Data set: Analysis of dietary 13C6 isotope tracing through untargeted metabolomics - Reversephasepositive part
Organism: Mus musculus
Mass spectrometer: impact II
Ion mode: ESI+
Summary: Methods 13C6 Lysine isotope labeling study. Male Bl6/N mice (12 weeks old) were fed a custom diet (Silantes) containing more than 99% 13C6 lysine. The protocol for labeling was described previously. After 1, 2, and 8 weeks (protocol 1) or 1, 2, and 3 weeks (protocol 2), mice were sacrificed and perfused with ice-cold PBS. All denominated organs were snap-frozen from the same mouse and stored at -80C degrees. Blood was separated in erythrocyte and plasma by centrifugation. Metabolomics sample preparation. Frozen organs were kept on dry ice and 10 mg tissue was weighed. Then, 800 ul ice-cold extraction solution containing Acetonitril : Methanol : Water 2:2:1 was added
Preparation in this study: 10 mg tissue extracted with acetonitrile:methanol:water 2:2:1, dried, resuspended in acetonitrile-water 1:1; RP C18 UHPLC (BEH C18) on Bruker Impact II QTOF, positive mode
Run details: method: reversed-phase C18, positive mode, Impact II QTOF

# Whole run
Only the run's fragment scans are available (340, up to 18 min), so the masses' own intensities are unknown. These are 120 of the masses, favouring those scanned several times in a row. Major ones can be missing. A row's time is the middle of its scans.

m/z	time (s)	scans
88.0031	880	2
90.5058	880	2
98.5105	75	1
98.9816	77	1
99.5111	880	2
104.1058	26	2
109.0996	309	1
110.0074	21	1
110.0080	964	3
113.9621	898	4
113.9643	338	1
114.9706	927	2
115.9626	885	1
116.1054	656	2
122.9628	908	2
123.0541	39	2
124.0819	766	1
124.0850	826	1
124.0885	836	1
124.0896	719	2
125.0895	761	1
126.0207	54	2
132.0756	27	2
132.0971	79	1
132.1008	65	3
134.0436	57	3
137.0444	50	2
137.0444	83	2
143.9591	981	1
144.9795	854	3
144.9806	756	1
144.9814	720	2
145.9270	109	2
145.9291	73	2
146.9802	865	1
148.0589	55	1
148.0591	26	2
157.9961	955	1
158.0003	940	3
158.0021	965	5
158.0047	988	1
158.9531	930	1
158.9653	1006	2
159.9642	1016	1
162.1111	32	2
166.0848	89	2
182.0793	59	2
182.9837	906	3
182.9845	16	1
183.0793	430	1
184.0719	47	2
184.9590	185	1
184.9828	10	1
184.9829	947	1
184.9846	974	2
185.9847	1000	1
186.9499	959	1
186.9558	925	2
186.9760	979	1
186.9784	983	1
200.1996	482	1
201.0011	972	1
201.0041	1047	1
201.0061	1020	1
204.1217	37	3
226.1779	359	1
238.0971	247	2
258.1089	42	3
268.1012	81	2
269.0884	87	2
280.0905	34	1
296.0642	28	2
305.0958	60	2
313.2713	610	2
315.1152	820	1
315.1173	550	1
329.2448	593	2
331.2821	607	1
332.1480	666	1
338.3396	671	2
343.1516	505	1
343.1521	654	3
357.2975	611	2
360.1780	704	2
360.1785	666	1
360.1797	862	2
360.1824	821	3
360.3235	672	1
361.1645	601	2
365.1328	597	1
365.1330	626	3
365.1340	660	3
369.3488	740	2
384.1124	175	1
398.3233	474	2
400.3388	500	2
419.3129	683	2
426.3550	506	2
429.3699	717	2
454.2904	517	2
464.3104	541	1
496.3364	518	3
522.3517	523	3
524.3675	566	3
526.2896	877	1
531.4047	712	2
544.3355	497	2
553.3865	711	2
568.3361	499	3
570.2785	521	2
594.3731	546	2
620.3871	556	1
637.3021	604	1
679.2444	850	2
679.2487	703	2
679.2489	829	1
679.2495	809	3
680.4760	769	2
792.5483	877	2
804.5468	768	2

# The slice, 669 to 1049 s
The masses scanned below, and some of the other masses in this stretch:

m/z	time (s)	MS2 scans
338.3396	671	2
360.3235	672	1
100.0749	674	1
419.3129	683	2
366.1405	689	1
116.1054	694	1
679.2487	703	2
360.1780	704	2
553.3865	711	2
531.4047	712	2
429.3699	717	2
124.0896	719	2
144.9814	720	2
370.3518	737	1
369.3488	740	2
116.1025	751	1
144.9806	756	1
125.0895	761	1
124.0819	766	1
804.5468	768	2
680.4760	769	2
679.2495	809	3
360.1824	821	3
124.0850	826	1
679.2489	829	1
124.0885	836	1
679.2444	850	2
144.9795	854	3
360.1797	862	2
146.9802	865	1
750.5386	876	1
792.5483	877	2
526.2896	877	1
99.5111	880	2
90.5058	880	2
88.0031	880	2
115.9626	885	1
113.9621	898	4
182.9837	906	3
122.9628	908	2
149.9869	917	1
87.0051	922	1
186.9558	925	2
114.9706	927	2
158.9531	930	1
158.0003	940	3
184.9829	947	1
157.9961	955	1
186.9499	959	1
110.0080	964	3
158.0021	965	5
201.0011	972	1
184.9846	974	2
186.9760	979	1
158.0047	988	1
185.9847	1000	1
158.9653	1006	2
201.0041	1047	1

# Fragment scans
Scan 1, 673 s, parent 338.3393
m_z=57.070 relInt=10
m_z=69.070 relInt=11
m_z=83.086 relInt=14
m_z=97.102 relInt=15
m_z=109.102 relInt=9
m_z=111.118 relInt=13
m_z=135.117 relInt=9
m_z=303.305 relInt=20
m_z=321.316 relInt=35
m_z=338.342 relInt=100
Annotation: [M+H]+ of FA 22:1 amide, C22H43NO; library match, given at the level the spectrum supports. Compound class: fatty acid amide.

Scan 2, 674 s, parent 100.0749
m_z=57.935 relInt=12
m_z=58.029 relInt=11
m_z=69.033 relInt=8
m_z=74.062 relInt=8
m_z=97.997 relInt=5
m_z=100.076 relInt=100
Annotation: Losses from the precursor: CH5N to 69.033, C3H6 to 58.029. Composition C5H10NO+; not identified further. May be an in-source fragment.

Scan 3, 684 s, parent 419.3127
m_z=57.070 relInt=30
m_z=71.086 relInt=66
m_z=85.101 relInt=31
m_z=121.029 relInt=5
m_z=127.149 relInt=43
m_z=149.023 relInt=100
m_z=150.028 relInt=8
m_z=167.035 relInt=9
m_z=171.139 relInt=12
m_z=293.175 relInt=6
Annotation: C26H42O4, seen as [M+H]+. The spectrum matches Bis(3,5,5-trimethylhexyl) phthalate, CC(CCOC(=O)c1ccccc1C(=O)OCCC(C)CC(C)(C)C)CC(C)(C)C (MSI level 2). Ambiguous: Maxacalcitol (C=C1C(=CC=C2CCCC3(C)C2CCC3C(C)OCCC(C)(C)O)CC(O)CC1O) fits too.

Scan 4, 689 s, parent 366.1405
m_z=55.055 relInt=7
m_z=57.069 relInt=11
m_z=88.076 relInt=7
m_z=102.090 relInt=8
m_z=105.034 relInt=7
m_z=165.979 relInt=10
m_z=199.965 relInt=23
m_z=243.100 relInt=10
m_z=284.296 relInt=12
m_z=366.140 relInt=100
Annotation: By mass alone: 88.076 C4H10NO+, 57.069 C4H9+, 55.055 C4H7+. No formula scored well. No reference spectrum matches.

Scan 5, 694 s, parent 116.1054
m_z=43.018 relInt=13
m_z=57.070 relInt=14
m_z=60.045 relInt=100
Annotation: Losses from the precursor: C4H8 to 60.045. Tentative composition C6H14NO+.
Candidates for C6H13NO [M+H]+, with the chance of each: 0.11 N-(2-Methylpropyl)acetamide, CC(=O)NCC(C)C | 0.89 none of these

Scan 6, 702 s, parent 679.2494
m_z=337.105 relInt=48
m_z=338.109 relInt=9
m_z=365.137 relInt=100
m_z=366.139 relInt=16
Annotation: Precursor ion composition C21H48N2O20P+; no structure assigned.

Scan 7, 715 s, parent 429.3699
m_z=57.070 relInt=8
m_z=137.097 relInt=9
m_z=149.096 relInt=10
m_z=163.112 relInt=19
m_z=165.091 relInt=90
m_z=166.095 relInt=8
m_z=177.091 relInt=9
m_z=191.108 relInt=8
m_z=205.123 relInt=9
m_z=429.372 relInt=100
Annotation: Composition C29H49O2+; not identified further. Likely class: Prenol lipids.
Candidates, with the chance of each: 0.12 Cc1c(C)c2c(c(C)c1O)C=CC(C)(CCCC(C)CCCC(C)CCCC(C)C)O2 as [M+H]+ | 0.09 Tocopherylquinone, CC1=C(C)C(=O)C(CCC(C)(O)CCCC(C)CCCC(C)CCCC(C)C)=C(C)C1=O as [M+H-H2O]+ | 0.04 Cc1c(C)c2c(c(C)c1O)CCC(C)(CCCC(C)CCCC(C)CCCC(C)(C)O)O2 as [M+H-H2O]+ | 0.03 13-hydroxy-alpha-tocopherol, Cc1c(C)c2c(c(C)c1O)CCC(C)(CCCC(C)CCCC(C)CCCC(C)CO)O2 as [M+H-H2O]+ | 0.72 none of these

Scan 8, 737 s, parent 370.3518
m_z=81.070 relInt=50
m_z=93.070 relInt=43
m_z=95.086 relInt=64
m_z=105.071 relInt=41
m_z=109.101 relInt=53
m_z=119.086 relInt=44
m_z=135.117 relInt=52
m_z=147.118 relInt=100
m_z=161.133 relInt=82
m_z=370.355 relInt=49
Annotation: Composition C27H45+; not identified further. Likely class: Steroids and steroid derivatives. The selected precursor is its M+1 isotope peak.

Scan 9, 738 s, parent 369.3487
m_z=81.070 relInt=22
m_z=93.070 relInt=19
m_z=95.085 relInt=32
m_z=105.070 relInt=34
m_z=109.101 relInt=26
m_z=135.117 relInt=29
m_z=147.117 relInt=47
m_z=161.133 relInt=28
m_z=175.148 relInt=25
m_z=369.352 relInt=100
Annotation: Composition C27H45+; not identified further. Likely class: Steroids and steroid derivatives.

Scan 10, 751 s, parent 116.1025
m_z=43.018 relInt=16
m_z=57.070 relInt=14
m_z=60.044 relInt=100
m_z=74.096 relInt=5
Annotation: No formula scored well. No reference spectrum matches.

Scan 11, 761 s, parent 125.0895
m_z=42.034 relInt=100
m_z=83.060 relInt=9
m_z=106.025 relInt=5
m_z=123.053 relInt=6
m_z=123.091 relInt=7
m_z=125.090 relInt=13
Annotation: Tentative composition C6H10N3+. The selected precursor is its M+1 isotope peak.

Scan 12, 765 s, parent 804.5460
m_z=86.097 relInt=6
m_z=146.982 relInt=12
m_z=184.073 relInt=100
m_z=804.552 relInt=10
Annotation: [M+H]+ of PC 38:7, C46H78NO8P.

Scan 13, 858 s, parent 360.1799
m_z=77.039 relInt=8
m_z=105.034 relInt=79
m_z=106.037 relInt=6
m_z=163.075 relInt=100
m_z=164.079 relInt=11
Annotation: [M+NH4]+ of C20H22O5; probably Di(propylene glycol) dibenzoate, CC(COCC(C)OC(=O)c1ccccc1)OC(=O)c1ccccc1 or a near isomer. Likely class: Benzene and substituted derivatives.
Candidates for C20H22O5 [M+NH4]+, with the chance of each: 0.31 Di(propylene glycol) dibenzoate, CC(COCC(C)OC(=O)c1ccccc1)OC(=O)c1ccccc1 | 0.14 2-(2-benzoyloxypropoxy)propyl benzoate, CC(COC(=O)c1ccccc1)OCC(C)OC(=O)c1ccccc1 | 0.06 2-(1-benzoyloxypropan-2-yloxy)propyl benzoate, CC(COC(=O)c1ccccc1)OC(C)COC(=O)c1ccccc1 | 0.04 3-(3-benzoyloxypropoxy)propyl benzoate, O=C(OCCCOCCCOC(=O)c1ccccc1)c1ccccc1 | 0.45 none of these

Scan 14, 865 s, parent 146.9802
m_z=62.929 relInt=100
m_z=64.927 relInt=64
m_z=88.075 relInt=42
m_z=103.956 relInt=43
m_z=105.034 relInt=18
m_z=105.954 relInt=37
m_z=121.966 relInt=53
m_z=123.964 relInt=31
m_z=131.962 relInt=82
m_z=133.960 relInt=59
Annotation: Reads as inorganic or metal-containing ion.

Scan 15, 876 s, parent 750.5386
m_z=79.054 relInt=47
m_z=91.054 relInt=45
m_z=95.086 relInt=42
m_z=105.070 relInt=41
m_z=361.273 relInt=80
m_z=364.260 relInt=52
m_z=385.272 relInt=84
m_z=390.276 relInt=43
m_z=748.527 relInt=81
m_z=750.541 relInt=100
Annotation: Tentative composition C43H77NO7P+.

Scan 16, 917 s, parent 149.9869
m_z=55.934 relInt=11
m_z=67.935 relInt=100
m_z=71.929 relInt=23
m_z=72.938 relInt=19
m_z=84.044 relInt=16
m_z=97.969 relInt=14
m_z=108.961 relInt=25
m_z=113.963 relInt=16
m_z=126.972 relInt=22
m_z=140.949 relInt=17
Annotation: Reads as inorganic or metal-containing ion.

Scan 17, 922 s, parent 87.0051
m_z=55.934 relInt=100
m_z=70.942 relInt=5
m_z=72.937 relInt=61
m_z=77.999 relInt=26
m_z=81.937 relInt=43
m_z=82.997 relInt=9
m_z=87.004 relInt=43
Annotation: Reads as inorganic or metal-containing ion.

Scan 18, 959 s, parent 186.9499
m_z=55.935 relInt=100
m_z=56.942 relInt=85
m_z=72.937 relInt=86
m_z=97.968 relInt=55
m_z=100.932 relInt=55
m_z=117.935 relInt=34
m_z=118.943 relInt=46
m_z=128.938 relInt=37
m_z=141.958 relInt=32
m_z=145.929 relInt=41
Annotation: Reads as inorganic or metal-containing ion.

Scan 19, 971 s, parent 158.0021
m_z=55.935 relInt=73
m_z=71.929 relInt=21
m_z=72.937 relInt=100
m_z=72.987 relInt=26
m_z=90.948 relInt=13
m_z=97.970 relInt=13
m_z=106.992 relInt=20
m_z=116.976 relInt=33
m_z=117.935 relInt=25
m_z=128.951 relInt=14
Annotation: Reads as inorganic or metal-containing ion.

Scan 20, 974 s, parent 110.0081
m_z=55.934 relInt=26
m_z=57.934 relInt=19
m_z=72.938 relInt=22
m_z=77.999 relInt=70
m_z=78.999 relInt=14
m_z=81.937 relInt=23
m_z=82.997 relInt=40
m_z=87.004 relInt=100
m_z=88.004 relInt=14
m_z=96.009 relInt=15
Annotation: Reads as inorganic or metal-containing ion. A better scan would help confirm this.

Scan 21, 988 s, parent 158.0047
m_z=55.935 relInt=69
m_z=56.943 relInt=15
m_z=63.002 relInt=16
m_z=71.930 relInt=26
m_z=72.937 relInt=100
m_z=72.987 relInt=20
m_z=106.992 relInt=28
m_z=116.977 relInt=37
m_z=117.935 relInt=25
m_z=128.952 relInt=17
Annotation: Reads as inorganic or metal-containing ion.

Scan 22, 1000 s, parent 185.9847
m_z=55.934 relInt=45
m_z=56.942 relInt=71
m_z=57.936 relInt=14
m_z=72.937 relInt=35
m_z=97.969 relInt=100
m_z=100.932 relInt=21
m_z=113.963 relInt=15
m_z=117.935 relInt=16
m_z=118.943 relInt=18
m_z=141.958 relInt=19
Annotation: Reads as inorganic or metal-containing ion.

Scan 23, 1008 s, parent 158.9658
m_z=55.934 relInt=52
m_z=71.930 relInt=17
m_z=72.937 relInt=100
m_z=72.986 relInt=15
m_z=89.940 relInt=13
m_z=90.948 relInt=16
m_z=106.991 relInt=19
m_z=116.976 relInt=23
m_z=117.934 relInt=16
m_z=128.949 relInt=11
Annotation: Reads as salt cluster ion.

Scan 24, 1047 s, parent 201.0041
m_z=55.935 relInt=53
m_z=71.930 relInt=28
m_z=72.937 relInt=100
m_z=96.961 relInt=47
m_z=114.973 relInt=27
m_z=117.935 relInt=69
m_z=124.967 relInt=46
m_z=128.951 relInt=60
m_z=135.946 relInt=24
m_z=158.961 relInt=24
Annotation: Reads as inorganic or metal-containing ion.

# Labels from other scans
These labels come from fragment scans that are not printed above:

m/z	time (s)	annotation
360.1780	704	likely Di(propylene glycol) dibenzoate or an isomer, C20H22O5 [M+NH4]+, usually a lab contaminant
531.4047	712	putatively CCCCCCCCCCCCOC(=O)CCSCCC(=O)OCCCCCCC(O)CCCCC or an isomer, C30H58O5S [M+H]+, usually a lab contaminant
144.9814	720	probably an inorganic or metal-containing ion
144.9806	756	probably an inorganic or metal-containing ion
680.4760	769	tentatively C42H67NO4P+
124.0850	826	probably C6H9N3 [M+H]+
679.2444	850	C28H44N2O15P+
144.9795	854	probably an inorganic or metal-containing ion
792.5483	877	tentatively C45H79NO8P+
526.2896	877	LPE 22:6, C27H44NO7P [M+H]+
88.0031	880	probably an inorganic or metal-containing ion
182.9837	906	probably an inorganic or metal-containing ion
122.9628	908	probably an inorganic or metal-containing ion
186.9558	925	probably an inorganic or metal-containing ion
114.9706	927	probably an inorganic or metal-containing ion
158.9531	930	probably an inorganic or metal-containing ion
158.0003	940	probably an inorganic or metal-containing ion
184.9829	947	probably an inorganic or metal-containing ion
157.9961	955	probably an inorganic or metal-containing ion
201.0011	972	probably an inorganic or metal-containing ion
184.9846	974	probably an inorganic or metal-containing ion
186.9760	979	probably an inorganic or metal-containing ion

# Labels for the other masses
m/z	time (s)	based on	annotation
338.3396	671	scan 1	putatively FA 22:1 amide, C22H43NO [M+H]+, usually a lab contaminant
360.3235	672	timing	probably [M+Na]+ of the molecule that gives 338.3396 (putatively FA 22:1 amide), usually a lab contaminant
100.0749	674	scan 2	probably C5H10NO+
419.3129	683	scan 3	putatively Bis(3,5,5-trimethylhexyl) phthalate or an isomer, C26H42O4 [M+H]+, usually a lab contaminant
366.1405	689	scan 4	unknown
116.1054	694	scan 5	tentatively C6H14NO+
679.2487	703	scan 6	C21H48N2O20P+
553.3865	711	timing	probably [M+Na]+ of the molecule that gives 531.4047 (putatively CCCCCCCCCCCCOC(=O)CCSCCC(=O)OCCCCCCC(O)CCCCC or an isomer), usually a lab contaminant
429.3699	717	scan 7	C29H49O2+
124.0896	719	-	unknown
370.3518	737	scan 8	perhaps an isotope peak of C27H45+
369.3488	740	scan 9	C27H45+
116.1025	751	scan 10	unknown
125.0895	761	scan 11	perhaps an isotope peak of C6H10N3+
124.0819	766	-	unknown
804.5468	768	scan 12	PC 38:7, C46H78NO8P [M+H]+
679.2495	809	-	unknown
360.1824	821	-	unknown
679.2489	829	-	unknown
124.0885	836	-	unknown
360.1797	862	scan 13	likely Di(propylene glycol) dibenzoate or an isomer, C20H22O5 [M+NH4]+, usually a lab contaminant
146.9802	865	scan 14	probably an inorganic or metal-containing ion
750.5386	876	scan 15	tentatively C43H77NO7P+
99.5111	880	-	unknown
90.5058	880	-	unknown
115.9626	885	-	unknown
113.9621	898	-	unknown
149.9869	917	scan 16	probably an inorganic or metal-containing ion
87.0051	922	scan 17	probably an inorganic or metal-containing ion
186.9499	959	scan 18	probably an inorganic or metal-containing ion
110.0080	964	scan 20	probably an inorganic or metal-containing ion
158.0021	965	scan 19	probably an inorganic or metal-containing ion
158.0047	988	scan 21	probably an inorganic or metal-containing ion
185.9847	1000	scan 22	probably an inorganic or metal-containing ion
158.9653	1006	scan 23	probably a salt cluster ion
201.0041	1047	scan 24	probably an inorganic or metal-containing ion

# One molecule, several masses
- At 671 s, 2 masses probably come from one molecule, putatively FA 22:1 amide (C22H43NO), usually a lab contaminant: 338.3396 [M+H]+ and 360.3235 [M+Na]+.
- At 712 s, 2 masses probably come from one molecule, putatively CCCCCCCCCCCCOC(=O)CCSCCC(=O)OCCCCCCC(O)CCCCC or an isomer (C30H58O5S), usually a lab contaminant: 531.4047 [M+H]+ and 553.3865 [M+Na]+.